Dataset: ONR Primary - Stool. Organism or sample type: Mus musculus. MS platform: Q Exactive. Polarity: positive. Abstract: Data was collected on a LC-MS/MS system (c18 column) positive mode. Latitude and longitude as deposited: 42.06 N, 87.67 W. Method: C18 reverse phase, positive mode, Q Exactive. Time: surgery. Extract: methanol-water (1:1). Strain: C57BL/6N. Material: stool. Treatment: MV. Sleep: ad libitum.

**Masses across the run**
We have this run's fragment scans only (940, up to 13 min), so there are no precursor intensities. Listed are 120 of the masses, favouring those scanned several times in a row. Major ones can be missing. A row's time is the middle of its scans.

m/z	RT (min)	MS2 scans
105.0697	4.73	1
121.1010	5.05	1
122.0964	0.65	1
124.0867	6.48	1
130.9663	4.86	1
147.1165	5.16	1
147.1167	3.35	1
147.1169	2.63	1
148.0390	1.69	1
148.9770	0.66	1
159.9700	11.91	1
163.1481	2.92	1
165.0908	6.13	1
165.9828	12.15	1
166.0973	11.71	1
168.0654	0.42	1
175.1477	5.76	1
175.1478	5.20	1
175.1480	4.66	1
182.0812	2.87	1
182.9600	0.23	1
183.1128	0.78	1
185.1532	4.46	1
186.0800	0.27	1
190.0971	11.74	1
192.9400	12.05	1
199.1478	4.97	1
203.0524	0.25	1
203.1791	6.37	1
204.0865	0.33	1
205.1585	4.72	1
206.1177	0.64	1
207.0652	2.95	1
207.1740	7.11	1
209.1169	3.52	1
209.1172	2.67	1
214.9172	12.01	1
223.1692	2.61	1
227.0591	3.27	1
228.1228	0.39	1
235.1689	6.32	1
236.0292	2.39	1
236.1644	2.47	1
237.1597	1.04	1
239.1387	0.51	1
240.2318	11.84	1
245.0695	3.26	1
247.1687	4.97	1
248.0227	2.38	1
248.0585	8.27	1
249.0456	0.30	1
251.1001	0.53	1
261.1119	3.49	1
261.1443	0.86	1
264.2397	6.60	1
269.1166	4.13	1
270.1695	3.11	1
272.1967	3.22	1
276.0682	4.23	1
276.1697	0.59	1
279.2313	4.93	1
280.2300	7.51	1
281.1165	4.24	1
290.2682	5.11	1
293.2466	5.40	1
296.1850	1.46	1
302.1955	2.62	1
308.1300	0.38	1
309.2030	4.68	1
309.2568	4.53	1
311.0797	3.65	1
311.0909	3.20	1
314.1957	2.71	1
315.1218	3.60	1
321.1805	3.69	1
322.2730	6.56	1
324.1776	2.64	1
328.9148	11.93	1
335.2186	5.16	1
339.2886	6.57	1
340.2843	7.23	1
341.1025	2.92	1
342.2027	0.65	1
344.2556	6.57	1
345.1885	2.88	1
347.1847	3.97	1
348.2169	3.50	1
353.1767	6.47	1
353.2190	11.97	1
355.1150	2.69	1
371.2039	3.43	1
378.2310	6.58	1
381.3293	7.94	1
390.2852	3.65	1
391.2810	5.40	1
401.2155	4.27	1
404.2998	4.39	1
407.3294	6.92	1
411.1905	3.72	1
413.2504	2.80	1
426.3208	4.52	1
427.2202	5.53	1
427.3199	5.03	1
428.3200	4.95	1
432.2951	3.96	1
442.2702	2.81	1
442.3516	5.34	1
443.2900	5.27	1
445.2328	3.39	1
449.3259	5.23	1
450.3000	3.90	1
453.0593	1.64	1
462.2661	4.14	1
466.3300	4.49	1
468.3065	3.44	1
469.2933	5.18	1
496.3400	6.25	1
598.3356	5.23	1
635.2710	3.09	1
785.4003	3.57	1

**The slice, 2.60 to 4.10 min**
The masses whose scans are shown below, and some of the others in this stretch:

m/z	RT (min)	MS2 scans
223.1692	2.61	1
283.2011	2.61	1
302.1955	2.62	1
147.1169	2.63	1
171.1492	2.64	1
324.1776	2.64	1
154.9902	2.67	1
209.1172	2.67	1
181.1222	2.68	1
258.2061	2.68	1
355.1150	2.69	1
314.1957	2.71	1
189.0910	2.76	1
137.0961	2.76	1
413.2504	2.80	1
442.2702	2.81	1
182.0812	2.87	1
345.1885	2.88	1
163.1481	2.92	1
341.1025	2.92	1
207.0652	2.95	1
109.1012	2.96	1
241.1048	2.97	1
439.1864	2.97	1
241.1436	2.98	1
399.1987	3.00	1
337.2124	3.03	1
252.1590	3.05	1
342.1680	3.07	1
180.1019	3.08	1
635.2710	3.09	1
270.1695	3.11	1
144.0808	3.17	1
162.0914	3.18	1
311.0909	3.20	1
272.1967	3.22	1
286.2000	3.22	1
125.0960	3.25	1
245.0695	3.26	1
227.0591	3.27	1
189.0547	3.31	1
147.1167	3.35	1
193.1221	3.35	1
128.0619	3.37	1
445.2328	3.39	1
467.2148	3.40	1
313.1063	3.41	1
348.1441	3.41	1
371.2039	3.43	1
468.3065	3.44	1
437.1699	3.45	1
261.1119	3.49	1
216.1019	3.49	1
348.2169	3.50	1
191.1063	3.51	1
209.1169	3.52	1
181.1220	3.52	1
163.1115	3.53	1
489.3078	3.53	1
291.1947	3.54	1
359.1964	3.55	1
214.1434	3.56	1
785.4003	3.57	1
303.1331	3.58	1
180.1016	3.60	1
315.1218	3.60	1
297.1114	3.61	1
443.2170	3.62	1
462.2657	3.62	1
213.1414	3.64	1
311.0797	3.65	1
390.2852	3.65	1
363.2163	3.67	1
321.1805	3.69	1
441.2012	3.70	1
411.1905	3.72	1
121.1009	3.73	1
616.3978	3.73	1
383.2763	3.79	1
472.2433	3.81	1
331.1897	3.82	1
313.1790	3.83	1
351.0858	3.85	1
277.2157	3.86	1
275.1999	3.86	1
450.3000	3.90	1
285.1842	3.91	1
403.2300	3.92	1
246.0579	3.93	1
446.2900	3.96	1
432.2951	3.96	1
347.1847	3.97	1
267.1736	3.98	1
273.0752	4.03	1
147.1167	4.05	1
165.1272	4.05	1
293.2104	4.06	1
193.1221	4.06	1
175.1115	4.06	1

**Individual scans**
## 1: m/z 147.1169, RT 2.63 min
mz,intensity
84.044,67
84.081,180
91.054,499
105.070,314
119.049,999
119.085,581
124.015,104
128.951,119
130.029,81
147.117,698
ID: Losses from the precursor: C2H4 to 119.085, C3H6 to 105.070, C4H8 to 91.054. By mass alone: 119.085 C9H11+, 105.070 C8H9+, 91.054 C7H7+.

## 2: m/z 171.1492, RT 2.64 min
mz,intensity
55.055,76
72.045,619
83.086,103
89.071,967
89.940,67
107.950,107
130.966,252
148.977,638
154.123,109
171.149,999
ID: Tentatively 3-Cyclohexyl-1,1-dimethylurea, CN(C)C(=O)NC1CCCCC1 (C9H18N2O, [M+H]+). Estimated probability 0.59.
Peak assignments:
  m/z 171.149 C9H19N2O+ (precursor)
  m/z 154.123 C9H16NO+ (NH3 lost)
  m/z 89.071 C3H9N2O+ (C6H10 lost)
  m/z 83.086 C6H11+ (C3H8N2O lost)
  m/z 72.045 C3H6NO+ (C6H13N lost)
  m/z 55.055 C4H7+
Ranked candidates for C9H18N2O [M+H]+:
  3-Cyclohexyl-1,1-dimethylurea, CN(C)C(=O)NC1CCCCC1, p=59%
  none of these, p=41%

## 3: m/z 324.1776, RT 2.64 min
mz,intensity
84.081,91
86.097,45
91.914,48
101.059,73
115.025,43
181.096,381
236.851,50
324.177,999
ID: Ion formula probably C15H27NNaO5+. This scan alone may not settle the call.

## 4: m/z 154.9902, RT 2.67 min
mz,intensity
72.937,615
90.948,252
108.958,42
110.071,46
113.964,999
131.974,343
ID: Likely inorganic or metal-containing ion. Estimated probability 0.80.

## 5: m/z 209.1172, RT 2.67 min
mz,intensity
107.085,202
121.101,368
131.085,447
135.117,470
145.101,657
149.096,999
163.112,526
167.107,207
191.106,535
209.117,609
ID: Tentatively 12-hydroxyjasmonic acid, O=C(O)CC1CCC(=O)C1CC=CCCO or a related isomer (C12H18O4, [M+H-H2O]+). Estimated probability 0.63.
Peak assignments:
  m/z 209.117 C12H17O3+ (precursor)
  m/z 191.106 C12H15O2+ (H2O lost)
  m/z 167.107 C10H15O2+ (C2H2O lost)
  m/z 163.112 C11H15O+ (CH2O2 lost)
  m/z 149.096 C10H13O+ (C2H4O2 lost)
  m/z 145.101 C11H13+ (CH2O2 + H2O lost)
  m/z 135.117 C10H15+ (C2H2O3 lost)
  m/z 131.085 C10H11+ (C2H6O3 lost)
  m/z 121.101 C9H13+ (C3H4O3 lost)
  m/z 107.085 C8H11+
Ranked candidates for C12H18O4 [M+H-H2O]+:
  12-hydroxyjasmonic acid, O=C(O)CC1CCC(=O)C1CC=CCCO, p=22%
  4'-hydroxyjasmonic acid, CC(O)C=CCC1C(=O)CCC1CC(=O)O, p=6%
  none of these, p=72%

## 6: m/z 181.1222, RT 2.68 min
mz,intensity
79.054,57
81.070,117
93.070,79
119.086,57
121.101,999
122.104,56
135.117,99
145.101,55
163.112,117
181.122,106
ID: Likely formula C11H16O2 ([M+H]+, ion C11H17O2+). Estimated probability 0.89.
Peak assignments:
  m/z 181.122 C11H17O2+ (precursor)
  m/z 163.112 C11H15O+ (H2O lost)
  m/z 145.101 C11H13+ (2 H2O lost)
  m/z 135.117 C10H15+ (CH2O2 lost)
  m/z 121.101 C9H13+ (C2H4O2 lost)
  m/z 119.086 C9H11+ (C2H6O2 lost)
  m/z 93.070 C7H9+ (C4H8O2 lost)
  m/z 81.070 C6H9+
  m/z 79.054 C6H7+

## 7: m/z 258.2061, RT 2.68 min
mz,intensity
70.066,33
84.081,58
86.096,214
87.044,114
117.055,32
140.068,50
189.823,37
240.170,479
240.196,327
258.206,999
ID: Ion formula probably C14H28NO3+. Estimated probability 0.63.
Peak assignments:
  m/z 258.206 C14H28NO3+ (precursor)
  m/z 240.196 C14H26NO2+ (H2O lost)
  m/z 117.055 C5H9O3+
  m/z 87.044 C4H7O2+
  m/z 86.096 C5H12N+
  m/z 84.081 C5H10N+
  m/z 70.066 C4H8N+
Ranked candidates for C14H27NO3 [M+H]+:
  CCCCCC(O)C=CCNC(C(=O)O)C(C)C, p=7%
  CCCCCC=CCCCNC(C(=O)O)C(C)O, p=4%
  none of these, p=89%

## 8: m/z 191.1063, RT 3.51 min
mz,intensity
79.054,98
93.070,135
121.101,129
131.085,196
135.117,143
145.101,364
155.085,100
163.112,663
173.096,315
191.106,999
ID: The ion is C12H15O2+. Estimated probability 1.00.
Peak assignments:
  m/z 191.106 C12H15O2+ (precursor)
  m/z 173.096 C12H13O+ (H2O lost)
  m/z 163.112 C11H15O+ (CO lost)
  m/z 155.085 C12H11+ (2 H2O lost)
  m/z 145.101 C11H13+ (CH2O2 lost)
  m/z 135.117 C10H15+ (C2O2 lost)
  m/z 131.085 C10H11+ (C2H4O2 lost)
  m/z 121.101 C9H13+ (C3H2O2 lost)
  m/z 93.070 C7H9+ (C5H6O2 lost)
  m/z 79.054 C6H7+

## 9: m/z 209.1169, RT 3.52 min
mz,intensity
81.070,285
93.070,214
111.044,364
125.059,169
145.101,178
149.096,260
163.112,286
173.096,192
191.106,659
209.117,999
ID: The ion is C12H17O3+. Estimated probability 1.00.
Peak assignments:
  m/z 209.117 C12H17O3+ (precursor)
  m/z 191.106 C12H15O2+ (H2O lost)
  m/z 173.096 C12H13O+ (2 H2O lost)
  m/z 163.112 C11H15O+ (CH2O2 lost)
  m/z 149.096 C10H13O+ (C2H4O2 lost)
  m/z 145.101 C11H13+ (CH2O2 + H2O lost)
  m/z 125.059 C7H9O2+ (C5H8O lost)
  m/z 111.044 C6H7O2+ (C6H10O lost)
  m/z 93.070 C7H9+
  m/z 81.070 C6H9+

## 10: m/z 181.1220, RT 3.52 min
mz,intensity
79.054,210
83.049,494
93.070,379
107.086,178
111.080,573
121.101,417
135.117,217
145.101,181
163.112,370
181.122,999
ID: The ion is C11H17O2+. Estimated probability 1.00.
Peak assignments:
  m/z 181.122 C11H17O2+ (precursor)
  m/z 163.112 C11H15O+ (H2O lost)
  m/z 145.101 C11H13+ (2 H2O lost)
  m/z 135.117 C10H15+ (CH2O2 lost)
  m/z 121.101 C9H13+ (C2H4O2 lost)
  m/z 111.080 C7H11O+ (C4H6O lost)
  m/z 107.086 C8H11+ (C3H6O2 lost)
  m/z 93.070 C7H9+ (C4H8O2 lost)
  m/z 83.049 C5H7O+ (C6H10O lost)
  m/z 79.054 C6H7+

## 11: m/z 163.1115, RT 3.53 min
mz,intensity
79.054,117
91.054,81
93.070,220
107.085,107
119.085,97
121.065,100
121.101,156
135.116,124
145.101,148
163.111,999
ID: The ion is C11H15O+. Estimated probability 1.00.
Peak assignments:
  m/z 163.111 C11H15O+ (precursor)
  m/z 145.101 C11H13+ (H2O lost)
  m/z 135.116 C10H15+ (CO lost)
  m/z 121.101 C9H13+ (C2H2O lost)
  m/z 121.065 C8H9O+ (C3H6 lost)
  m/z 119.085 C9H11+ (C2H4O lost)
  m/z 107.085 C8H11+ (C3H4O lost)
  m/z 93.070 C7H9+ (C4H6O lost)
  m/z 91.054 C7H7+ (C4H8O lost)
  m/z 79.054 C6H7+ (C5H8O lost)

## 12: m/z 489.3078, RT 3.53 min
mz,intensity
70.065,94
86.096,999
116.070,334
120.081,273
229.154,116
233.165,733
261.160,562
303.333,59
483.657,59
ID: Likely formula C26H40N4O5 ([M+H]+, ion C26H41N4O5+). Estimated probability 0.99.
Peak assignments:
  m/z 261.160 C15H21N2O2+
  m/z 233.165 C14H21N2O+
  m/z 229.154 C11H21N2O3+
  m/z 120.081 C8H10N+
  m/z 116.070 C5H10NO2+
  m/z 86.096 C5H12N+
  m/z 70.065 C4H8N+
Ranked candidates for C26H40N4O5 [M+H]+:
  CCC(C)C(N)C(=O)NC(Cc1ccccc1)C(=O)NC(C(=O)N1CCCC1C(=O)O)C(C)CC (in silico), p=9%
  CCC(C)C(N)C(=O)NC(Cc1ccccc1)C(=O)NC(CC(C)C)C(=O)N1CCCC1C(=O)O (in silico), p=3%
  CCC(C)C(NC(=O)C(Cc1ccccc1)NC(=O)C(N)CC(C)C)C(=O)N1CCCC1C(=O)O (in silico), p=3%
  none of these, p=85%

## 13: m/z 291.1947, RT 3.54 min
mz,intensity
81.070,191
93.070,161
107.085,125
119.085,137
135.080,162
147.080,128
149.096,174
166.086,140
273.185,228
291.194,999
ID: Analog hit: FA 18:3;O2 | [M+H-H2O]+ | delta -2.0157 | -H2. Ion formula C18H27O3+. Treat the relationship as a lead only.
Peak assignments:
  m/z 291.194 C18H27O3+ (precursor)
  m/z 273.185 C18H25O2+ (H2O lost)
  m/z 149.096 C10H13O+
  m/z 147.080 C10H11O+
  m/z 135.080 C9H11O+
  m/z 119.085 C9H11+
  m/z 107.085 C8H11+
  m/z 93.070 C7H9+
  m/z 81.070 C6H9+

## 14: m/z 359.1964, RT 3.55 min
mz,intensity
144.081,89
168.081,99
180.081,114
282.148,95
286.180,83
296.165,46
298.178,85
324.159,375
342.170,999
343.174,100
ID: Likely formula C20H26N2O4 ([M+H]+, ion C20H27N2O4+). Estimated probability 0.89.
Peak assignments:
  m/z 342.170 C20H24NO4+ (NH3 lost)
  m/z 324.159 C20H22NO3+ (H2O + NH3 lost)
  m/z 298.178 C19H24NO2+ (CH3NO2 lost)
  m/z 296.165 C19H22NO2+ (CH5NO2 lost)
  m/z 286.180 C18H24NO2+ (C2H3NO2 lost)
  m/z 282.148 C18H20NO2+ (C2H7NO2 lost)
  m/z 180.081 C13H10N+
  m/z 168.081 C12H10N+
  m/z 144.081 C10H10N+
Ranked candidates for C20H26N2O4 [M+H]+:
  O=C(O)CCCCCCCC1NC(C(=O)O)Cc2c1[nH]c1ccccc21 (in silico), p=17%
  none of these, p=83%

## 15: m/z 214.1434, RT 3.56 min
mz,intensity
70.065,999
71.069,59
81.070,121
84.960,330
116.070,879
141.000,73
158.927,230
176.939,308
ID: Likely formula C11H19NO3 ([M+H]+, ion C11H20NO3+). Estimated probability 0.91.
Peak assignments:
  m/z 116.070 C5H10NO2+ (C6H10O lost)
  m/z 81.070 C6H9+
  m/z 70.065 C4H8N+
Ranked candidates for C11H19NO3 [M+H]+:
  1-(4-methylpentanoyl)pyrrolidine-2-carboxylic acid, CC(C)CCC(=O)N1CCCC1C(=O)O (in silico), p=11%
  1-hexanoylpyrrolidine-2-carboxylic acid, CCCCCC(=O)N1CCCC1C(=O)O, p=8%
  none of these, p=81%

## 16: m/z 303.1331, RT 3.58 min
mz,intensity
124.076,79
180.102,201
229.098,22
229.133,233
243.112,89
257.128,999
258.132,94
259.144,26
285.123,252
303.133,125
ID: Likely formula C16H18N2O4 ([M+H]+, ion C16H19N2O4+). Estimated probability 0.93.
Peak assignments:
  m/z 303.133 C16H19N2O4+ (precursor)
  m/z 285.123 C16H17N2O3+ (H2O lost)
  m/z 257.128 C15H17N2O2+ (CH2O2 lost)
  m/z 243.112 C14H15N2O2+ (C2H4O2 lost)
  m/z 229.133 C14H17N2O+ (C2H2O3 lost)
  m/z 180.102 C10H14NO2+
  m/z 124.076 C7H10NO+
Ranked candidates for C16H18N2O4 [M+H]+:
  C=CC1=C(C)C(=CC2=C(C)C(CCC(=O)O)C(=O)N2)NC1=O, p=17%
  none of these, p=83%

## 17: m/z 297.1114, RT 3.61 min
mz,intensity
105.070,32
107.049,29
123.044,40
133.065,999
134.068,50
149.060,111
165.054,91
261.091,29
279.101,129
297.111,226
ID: Level 3: related to the [M+H-H2O]+ ion of Enterolactone, O=C1OCC(Cc2cccc(O)c2)C1Cc1cccc(O)c1, with +O (+15.9949 Da). That gives C18H17O4+. Suggests an extra oxygen (hydroxylated or oxidized form).
Peak assignments:
  m/z 297.111 C18H17O4+ (precursor)
  m/z 279.101 C18H15O3+ (H2O lost)
  m/z 261.091 C18H13O2+ (2 H2O lost)
  m/z 165.054 C9H9O3+
  m/z 149.060 C9H9O2+
  m/z 133.065 C9H9O+
  m/z 123.044 C7H7O2+
  m/z 107.049 C7H7O+
  m/z 105.070 C8H9+

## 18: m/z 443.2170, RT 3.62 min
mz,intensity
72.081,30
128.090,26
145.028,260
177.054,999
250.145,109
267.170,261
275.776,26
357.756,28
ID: The ion is C24H31N2O6+. Estimated probability 0.95. Likely class: Cinnamic acids and derivatives.
Peak assignments:
  m/z 267.170 C14H23N2O3+
  m/z 250.145 C14H20NO3+
  m/z 177.054 C10H9O3+
  m/z 145.028 C9H5O2+

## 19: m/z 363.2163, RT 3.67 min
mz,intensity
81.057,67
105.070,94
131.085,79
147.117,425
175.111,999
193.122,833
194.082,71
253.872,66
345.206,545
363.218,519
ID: The ion is C21H31O5+. Estimated probability 1.00.
Peak assignments:
  m/z 363.218 C21H31O5+ (precursor)
  m/z 345.206 C21H29O4+ (H2O lost)
  m/z 193.122 C12H17O2+
  m/z 175.111 C12H15O+
  m/z 147.117 C11H15+
  m/z 131.085 C10H11+
  m/z 105.070 C8H9+
Ranked candidates for C21H30O5 [M+H]+:
  Poststerone, CC(=O)C1CCC2(O)C3=CC(=O)C4CC(O)C(O)CC4(C)C3CCC12C, p=12%
  Chaetopenoid D, CCC(C=CC=CC(=O)OC1C=CC2=CC(O)C(O)CC2(C)C1C)CO, p=11%
  none of these, p=77%

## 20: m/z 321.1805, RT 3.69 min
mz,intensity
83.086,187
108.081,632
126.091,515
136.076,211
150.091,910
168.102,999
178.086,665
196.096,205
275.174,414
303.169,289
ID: Likely formula C17H24N2O4 ([M+H]+, ion C17H25N2O4+). Estimated probability 0.91.
Peak assignments:
  m/z 303.169 C17H23N2O3+ (H2O lost)
  m/z 275.174 C16H23N2O2+ (CH2O2 lost)
  m/z 196.096 C10H14NO3+
  m/z 178.086 C10H12NO2+
  m/z 168.102 C9H14NO2+
  m/z 150.091 C9H12NO+
  m/z 136.076 C8H10NO+
  m/z 126.091 C7H12NO+
  m/z 108.081 C7H10N+
  m/z 83.086 C6H11+

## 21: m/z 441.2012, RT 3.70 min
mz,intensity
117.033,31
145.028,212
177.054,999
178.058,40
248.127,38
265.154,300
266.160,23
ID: Level 2: Diferuloyl putrescine | C24H28N2O6 | [M+H]+ | COc1cc(C=CC(=O)NCCCCNC(=O)C=Cc2ccc(O)c(OC)c2)ccc1O.
Peak assignments:
  m/z 265.154 C14H21N2O3+ (*NCCCCNC(=O)C=Cc1ccc(O)c(OC)c1)
  m/z 248.127 C14H18NO3+ (*CCCCNC(=O)C=Cc1ccc(O)c(OC)c1)
  m/z 177.054 C10H9O3+ feruloyl acylium
  m/z 145.028 C9H5O2+
  m/z 117.033 C8H5O+

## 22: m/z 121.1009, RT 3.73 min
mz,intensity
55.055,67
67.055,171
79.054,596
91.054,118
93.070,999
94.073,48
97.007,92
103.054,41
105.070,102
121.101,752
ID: The ion is C9H13+. Possibly formed in the source. Estimated probability 1.00.
Peak assignments:
  m/z 121.101 C9H13+ (precursor)
  m/z 105.070 C8H9+ (CH4 lost)
  m/z 93.070 C7H9+ (C2H4 lost)
  m/z 91.054 C7H7+ (C2H6 lost)
  m/z 79.054 C6H7+ (C3H6 lost)
  m/z 67.055 C5H7+ (C4H6 lost)
  m/z 55.055 C4H7+ (C5H6 lost)

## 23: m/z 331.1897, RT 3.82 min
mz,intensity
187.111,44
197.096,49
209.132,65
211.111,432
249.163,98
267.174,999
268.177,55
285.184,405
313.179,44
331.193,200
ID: Tentatively 15-Hydroxy-7-oxodehydroabietic acid, CC(C)(O)c1ccc2c(c1)C(=O)CC1C(C)(C(=O)O)CCCC21C or a related isomer (C20H26O4, [M+H]+). Estimated probability 0.66.
Peak assignments:
  m/z 331.193 C20H27O4+ (precursor)
  m/z 313.179 C20H25O3+ (H2O lost)
  m/z 285.184 C19H25O2+ (CH2O2 lost)
  m/z 267.174 C19H23O+ (CH2O2 + H2O lost)
  m/z 249.163 C19H21+
  m/z 211.111 C15H15O+
  m/z 209.132 C16H17+
  m/z 197.096 C14H13O+
  m/z 187.111 C13H15O+
Ranked candidates for C20H26O4 [M+H]+:
  15-Hydroxy-7-oxodehydroabietic acid, CC(C)(O)c1ccc2c(c1)C(=O)CC1C(C)(C(=O)O)CCCC21C, p=24%
  C=C(CO)c1ccc2c(c1)C(O)CC1C(C)(C(=O)O)CCCC21C, p=12%
  none of these, p=64%

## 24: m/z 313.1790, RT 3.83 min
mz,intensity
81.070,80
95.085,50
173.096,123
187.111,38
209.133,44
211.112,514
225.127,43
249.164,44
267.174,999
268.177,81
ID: Comes out with scan 23, and together they fit one molecule, C20H26O4, as [M+H]+ there and [M+H-H2O]+ here. The ion is then C20H25O3+.
Peak assignments:
  m/z 267.174 C19H23O+ (CH2O2 lost)
  m/z 249.164 C19H21+ (CH2O2 + H2O lost)
  m/z 225.127 C16H17O+ (C4H8O2 lost)
  m/z 211.112 C15H15O+
  m/z 209.133 C16H17+
  m/z 173.096 C12H13O+
  m/z 95.085 C7H11+
  m/z 81.070 C6H9+

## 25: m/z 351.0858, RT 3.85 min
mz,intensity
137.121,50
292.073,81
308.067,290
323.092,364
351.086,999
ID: The ion is C20H15O6+. Estimated probability 0.97.
Peak assignments:
  m/z 351.086 C20H15O6+ (precursor)
  m/z 323.092 C19H15O5+ (CO lost)
  m/z 308.067 C18H12O5+•
  m/z 292.073 C18H12O4+•

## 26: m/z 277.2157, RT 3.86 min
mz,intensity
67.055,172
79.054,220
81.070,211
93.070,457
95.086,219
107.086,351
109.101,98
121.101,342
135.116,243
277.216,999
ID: Level 4: C18H29O2+.
Peak assignments:
  m/z 277.216 C18H29O2+ (precursor)
  m/z 135.116 C10H15+
  m/z 121.101 C9H13+
  m/z 109.101 C8H13+
  m/z 107.086 C8H11+
  m/z 95.086 C7H11+
  m/z 93.070 C7H9+
  m/z 81.070 C6H9+
  m/z 79.054 C6H7+
  m/z 67.055 C5H7+

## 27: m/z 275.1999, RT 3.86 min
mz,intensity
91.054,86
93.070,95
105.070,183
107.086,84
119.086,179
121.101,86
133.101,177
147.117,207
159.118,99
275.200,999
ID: The ion is C18H27O2+. Estimated probability 1.00.
Peak assignments:
  m/z 275.200 C18H27O2+ (precursor)
  m/z 159.118 C12H15+
  m/z 147.117 C11H15+
  m/z 133.101 C10H13+
  m/z 121.101 C9H13+
  m/z 119.086 C9H11+
  m/z 107.086 C8H11+
  m/z 105.070 C8H9+
  m/z 93.070 C7H9+
  m/z 91.054 C7H7+

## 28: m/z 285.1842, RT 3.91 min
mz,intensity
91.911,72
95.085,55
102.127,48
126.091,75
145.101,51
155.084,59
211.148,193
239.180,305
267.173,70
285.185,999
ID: The ion is C19H25O2+. Estimated probability 0.98.
Peak assignments:
  m/z 285.185 C19H25O2+ (precursor)
  m/z 267.173 C19H23O+ (H2O lost)
  m/z 239.180 C18H23+ (CH2O2 lost)
  m/z 211.148 C16H19+ (C3H6O2 lost)
  m/z 155.084 C12H11+
  m/z 145.101 C11H13+
  m/z 95.085 C7H11+

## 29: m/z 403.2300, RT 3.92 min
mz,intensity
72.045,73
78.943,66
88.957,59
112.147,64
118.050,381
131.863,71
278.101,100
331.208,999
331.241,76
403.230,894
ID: Likely formula C18H36O8 ([M+Na]+, ion C18H36NaO8+). Estimated probability 0.93. Likely class: Carboxylic acids and derivatives.
Peak assignments:
  m/z 403.230 C18H36NaO8+ (precursor)
  m/z 331.208 C15H32NaO6+ (C3H4O2 lost)

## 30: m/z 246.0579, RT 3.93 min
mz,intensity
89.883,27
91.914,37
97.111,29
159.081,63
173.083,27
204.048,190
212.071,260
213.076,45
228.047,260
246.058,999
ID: Likely formula C13H11NO2S ([M+H]+, ion C13H12NO2S+). Estimated probability 0.92.
Peak assignments:
  m/z 246.058 C13H12NO2S+ (precursor)
  m/z 228.047 C13H10NOS+ (H2O lost)
  m/z 212.071 C13H10NO2+ (H2S lost)
  m/z 204.048 C11H10NOS+ (C2H2O lost)
  m/z 173.083 C11H11NO+•
  m/z 159.081 C11H11O+ (C2HNOS lost)

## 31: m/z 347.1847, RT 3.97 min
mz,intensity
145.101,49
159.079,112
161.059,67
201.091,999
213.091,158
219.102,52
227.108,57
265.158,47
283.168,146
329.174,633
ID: The ion is C20H27O5+. Estimated probability 1.00.
Peak assignments:
  m/z 329.174 C20H25O4+ (H2O lost)
  m/z 283.168 C19H23O2+ (CH2O2 + H2O lost)
  m/z 265.158 C19H21O+
  m/z 227.108 C15H15O2+
  m/z 219.102 C13H15O3+
  m/z 213.091 C14H13O2+
  m/z 201.091 C13H13O2+
  m/z 161.059 C10H9O2+
  m/z 145.101 C11H13+

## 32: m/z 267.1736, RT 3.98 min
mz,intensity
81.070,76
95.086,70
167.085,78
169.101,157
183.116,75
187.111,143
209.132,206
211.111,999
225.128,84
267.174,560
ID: The ion is C19H23O+. Estimated probability 0.99.
Peak assignments:
  m/z 267.174 C19H23O+ (precursor)
  m/z 225.128 C16H17O+ (C3H6 lost)
  m/z 211.111 C15H15O+ (C4H8 lost)
  m/z 209.132 C16H17+ (C3H6O lost)
  m/z 187.111 C13H15O+ (C6H8 lost)
  m/z 183.116 C14H15+ (C5H8O lost)
  m/z 169.101 C13H13+ (C6H10O lost)
  m/z 167.085 C13H11+
  m/z 95.086 C7H11+
  m/z 81.070 C6H9+

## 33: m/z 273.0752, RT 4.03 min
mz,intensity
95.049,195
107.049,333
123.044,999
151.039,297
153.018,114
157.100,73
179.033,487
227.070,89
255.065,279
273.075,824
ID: Level 3: related to the [M+H]+ ion of Dihydrodaidzein, O=C1c2ccc(O)cc2OCC1c1ccc(O)cc1, with +O (+15.9949 Da). Likely C15H12O5, observed as [M+H]+. Suggests an extra oxygen (hydroxylated or oxidized form). Treat the relationship as a lead only.
Peak assignments:
  m/z 273.075 C15H13O5+ (precursor)
  m/z 255.065 C15H11O4+ (H2O lost)
  m/z 227.070 C14H11O3+ (CH2O2 lost)
  m/z 179.033 C9H7O4+ (C6H6O lost)
  m/z 153.018 C7H5O4+
  m/z 151.039 C8H7O3+
  m/z 123.044 C7H7O2+
  m/z 107.049 C7H7O+
  m/z 95.049 C6H7O+

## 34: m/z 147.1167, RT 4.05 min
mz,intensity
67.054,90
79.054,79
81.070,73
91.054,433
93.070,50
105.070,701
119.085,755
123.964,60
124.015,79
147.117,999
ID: The ion is C11H15+. Estimated probability 1.00.
Peak assignments:
  m/z 147.117 C11H15+ (precursor)
  m/z 119.085 C9H11+ (C2H4 lost)
  m/z 105.070 C8H9+ (C3H6 lost)
  m/z 93.070 C7H9+ (C4H6 lost)
  m/z 91.054 C7H7+ (C4H8 lost)
  m/z 81.070 C6H9+ (C5H6 lost)
  m/z 79.054 C6H7+ (C5H8 lost)
  m/z 67.054 C5H7+ (C6H8 lost)

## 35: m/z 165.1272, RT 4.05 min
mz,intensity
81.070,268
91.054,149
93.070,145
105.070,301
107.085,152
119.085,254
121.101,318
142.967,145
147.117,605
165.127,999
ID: The ion is C11H17O+. Estimated probability 1.00.
Peak assignments:
  m/z 165.127 C11H17O+ (precursor)
  m/z 147.117 C11H15+ (H2O lost)
  m/z 121.101 C9H13+ (C2H4O lost)
  m/z 119.085 C9H11+ (C2H6O lost)
  m/z 107.085 C8H11+ (C3H6O lost)
  m/z 105.070 C8H9+ (C3H8O lost)
  m/z 93.070 C7H9+ (C4H8O lost)
  m/z 91.054 C7H7+ (C4H10O lost)
  m/z 81.070 C6H9+ (C5H8O lost)

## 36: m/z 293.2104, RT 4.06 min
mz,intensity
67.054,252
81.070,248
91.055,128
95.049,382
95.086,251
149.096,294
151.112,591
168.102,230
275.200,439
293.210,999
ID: The ion is C18H29O3+. Estimated probability 1.00. Likely class: Fatty Acyls.
Peak assignments:
  m/z 293.210 C18H29O3+ (precursor)
  m/z 275.200 C18H27O2+ (H2O lost)
  m/z 151.112 C10H15O+
  m/z 149.096 C10H13O+
  m/z 95.086 C7H11+
  m/z 95.049 C6H7O+
  m/z 91.055 C7H7+
  m/z 81.070 C6H9+
  m/z 67.054 C5H7+

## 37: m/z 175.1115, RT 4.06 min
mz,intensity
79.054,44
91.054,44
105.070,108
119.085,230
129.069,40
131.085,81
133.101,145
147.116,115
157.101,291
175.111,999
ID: The ion is C12H15O+. Estimated probability 1.00.
Peak assignments:
  m/z 175.111 C12H15O+ (precursor)
  m/z 157.101 C12H13+ (H2O lost)
  m/z 147.116 C11H15+ (CO lost)
  m/z 133.101 C10H13+ (C2H2O lost)
  m/z 131.085 C10H11+ (C2H4O lost)
  m/z 129.069 C10H9+ (C2H6O lost)
  m/z 119.085 C9H11+ (C3H4O lost)
  m/z 105.070 C8H9+ (C4H6O lost)
  m/z 91.054 C7H7+ (C5H8O lost)
  m/z 79.054 C6H7+ (C6H8O lost)

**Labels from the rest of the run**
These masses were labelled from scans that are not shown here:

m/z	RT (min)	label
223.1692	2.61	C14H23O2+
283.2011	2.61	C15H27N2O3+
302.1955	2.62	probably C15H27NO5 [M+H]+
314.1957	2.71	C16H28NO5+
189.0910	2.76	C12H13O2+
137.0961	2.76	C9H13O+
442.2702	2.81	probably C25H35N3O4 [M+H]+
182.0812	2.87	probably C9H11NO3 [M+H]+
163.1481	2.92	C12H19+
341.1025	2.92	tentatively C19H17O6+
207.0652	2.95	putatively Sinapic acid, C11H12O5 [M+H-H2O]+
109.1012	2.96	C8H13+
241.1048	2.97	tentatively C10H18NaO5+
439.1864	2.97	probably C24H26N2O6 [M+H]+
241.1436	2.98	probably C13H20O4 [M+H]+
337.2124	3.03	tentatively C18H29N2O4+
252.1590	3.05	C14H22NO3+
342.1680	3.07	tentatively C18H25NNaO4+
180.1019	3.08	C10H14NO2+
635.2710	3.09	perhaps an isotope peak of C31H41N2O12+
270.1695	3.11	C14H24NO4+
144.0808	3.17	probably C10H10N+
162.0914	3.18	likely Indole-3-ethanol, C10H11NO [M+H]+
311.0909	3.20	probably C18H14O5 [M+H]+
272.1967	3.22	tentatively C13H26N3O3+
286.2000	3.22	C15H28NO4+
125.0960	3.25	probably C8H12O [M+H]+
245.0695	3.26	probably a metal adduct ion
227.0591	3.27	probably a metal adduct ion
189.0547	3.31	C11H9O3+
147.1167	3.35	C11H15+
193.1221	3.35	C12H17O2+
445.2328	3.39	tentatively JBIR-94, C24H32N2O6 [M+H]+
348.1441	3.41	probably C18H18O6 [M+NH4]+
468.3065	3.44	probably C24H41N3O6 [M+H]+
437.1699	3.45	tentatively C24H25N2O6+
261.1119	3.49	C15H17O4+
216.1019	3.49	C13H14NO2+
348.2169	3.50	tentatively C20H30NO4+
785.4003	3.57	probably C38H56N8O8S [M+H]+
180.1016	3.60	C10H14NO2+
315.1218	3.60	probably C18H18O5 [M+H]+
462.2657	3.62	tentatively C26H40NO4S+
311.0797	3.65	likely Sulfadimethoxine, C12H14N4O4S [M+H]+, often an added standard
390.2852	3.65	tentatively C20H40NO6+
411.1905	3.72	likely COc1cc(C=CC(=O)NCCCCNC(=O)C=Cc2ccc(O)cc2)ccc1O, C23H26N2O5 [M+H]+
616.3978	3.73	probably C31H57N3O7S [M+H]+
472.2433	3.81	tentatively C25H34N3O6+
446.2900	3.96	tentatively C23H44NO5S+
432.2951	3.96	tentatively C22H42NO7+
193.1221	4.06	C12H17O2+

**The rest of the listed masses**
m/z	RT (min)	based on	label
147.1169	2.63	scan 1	unknown
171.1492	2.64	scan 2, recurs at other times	tentatively 3-Cyclohexyl-1,1-dimethylurea, C9H18N2O [M+H]+ (perhaps background, or a peak's tail)
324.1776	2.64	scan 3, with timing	probably [M+Na]+ of the molecule that gives 302.1955 (C15H27NO5)
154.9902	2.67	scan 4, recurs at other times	probably an inorganic or metal-containing ion (perhaps background, or a peak's tail)
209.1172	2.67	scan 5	tentatively 12-hydroxyjasmonic acid or an isomer, C12H18O4 [M+H-H2O]+
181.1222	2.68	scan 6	probably C11H16O2 [M+H]+
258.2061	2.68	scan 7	tentatively C14H28NO3+
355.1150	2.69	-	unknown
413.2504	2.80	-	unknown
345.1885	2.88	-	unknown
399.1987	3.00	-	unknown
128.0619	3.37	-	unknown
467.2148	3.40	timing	probably [M+Na]+ of the molecule that gives 445.2328 (tentatively JBIR-94)
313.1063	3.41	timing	probably [M+H-H2O]+ of the molecule that gives 348.1441 (C18H18O6)
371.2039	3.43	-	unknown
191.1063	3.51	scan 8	C12H15O2+
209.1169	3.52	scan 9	C12H17O3+
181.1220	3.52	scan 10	C11H17O2+
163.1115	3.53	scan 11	C11H15O+
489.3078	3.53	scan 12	probably C26H40N4O5 [M+H]+
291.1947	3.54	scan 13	C18H27O3+
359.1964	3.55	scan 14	probably C20H26N2O4 [M+H]+
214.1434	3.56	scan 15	probably C11H19NO3 [M+H]+
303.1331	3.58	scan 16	probably C16H18N2O4 [M+H]+
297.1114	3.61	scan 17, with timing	probably [M+H-H2O]+ of the molecule that gives 315.1218 (C18H18O5)
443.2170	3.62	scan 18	C24H31N2O6+
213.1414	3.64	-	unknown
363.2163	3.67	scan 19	C21H31O5+
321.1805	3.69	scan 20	probably C17H24N2O4 [M+H]+
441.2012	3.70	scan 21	putatively Diferuloyl putrescine, C24H28N2O6 [M+H]+
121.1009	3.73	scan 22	C9H13+
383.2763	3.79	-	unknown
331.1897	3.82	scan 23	tentatively 15-Hydroxy-7-oxodehydroabietic acid or an isomer, C20H26O4 [M+H]+
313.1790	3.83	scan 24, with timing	probably [M+H-H2O]+ of the molecule that gives 331.1897 (tentatively 15-Hydroxy-7-oxodehydroabietic acid or an isomer)
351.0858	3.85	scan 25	C20H15O6+
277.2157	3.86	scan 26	C18H29O2+
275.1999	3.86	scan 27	C18H27O2+
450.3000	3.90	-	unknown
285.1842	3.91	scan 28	C19H25O2+
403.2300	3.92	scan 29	probably C18H36O8 [M+Na]+
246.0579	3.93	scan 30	probably C13H11NO2S [M+H]+
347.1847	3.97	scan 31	C20H27O5+
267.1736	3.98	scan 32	C19H23O+
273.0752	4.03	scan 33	probably C15H12O5 [M+H]+
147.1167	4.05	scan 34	C11H15+
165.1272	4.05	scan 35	C11H17O+
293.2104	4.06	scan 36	C18H29O3+
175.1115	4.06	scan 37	C12H15O+

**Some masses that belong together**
- At 2.62 min, 2 masses probably come from one molecule, C15H27NO5: 302.1955 [M+H]+ and 324.1776 [M+Na]+.
- At 3.39 min, 2 masses probably come from one molecule, tentatively JBIR-94 (C24H32N2O6): 445.2328 [M+H]+ and 467.2148 [M+Na]+.
- At 3.41 min, 2 masses probably come from one molecule, C18H18O6: 348.1441 [M+NH4]+ and 313.1063 [M+H-H2O]+.
- At 3.60 min, 2 masses probably come from one molecule, C18H18O5: 315.1218 [M+H]+ and 297.1114 [M+H-H2O]+.
- At 3.82 min, 2 masses probably come from one molecule, tentatively 15-Hydroxy-7-oxodehydroabietic acid or an isomer (C20H26O4): 331.1897 [M+H]+ and 313.1790 [M+H-H2O]+.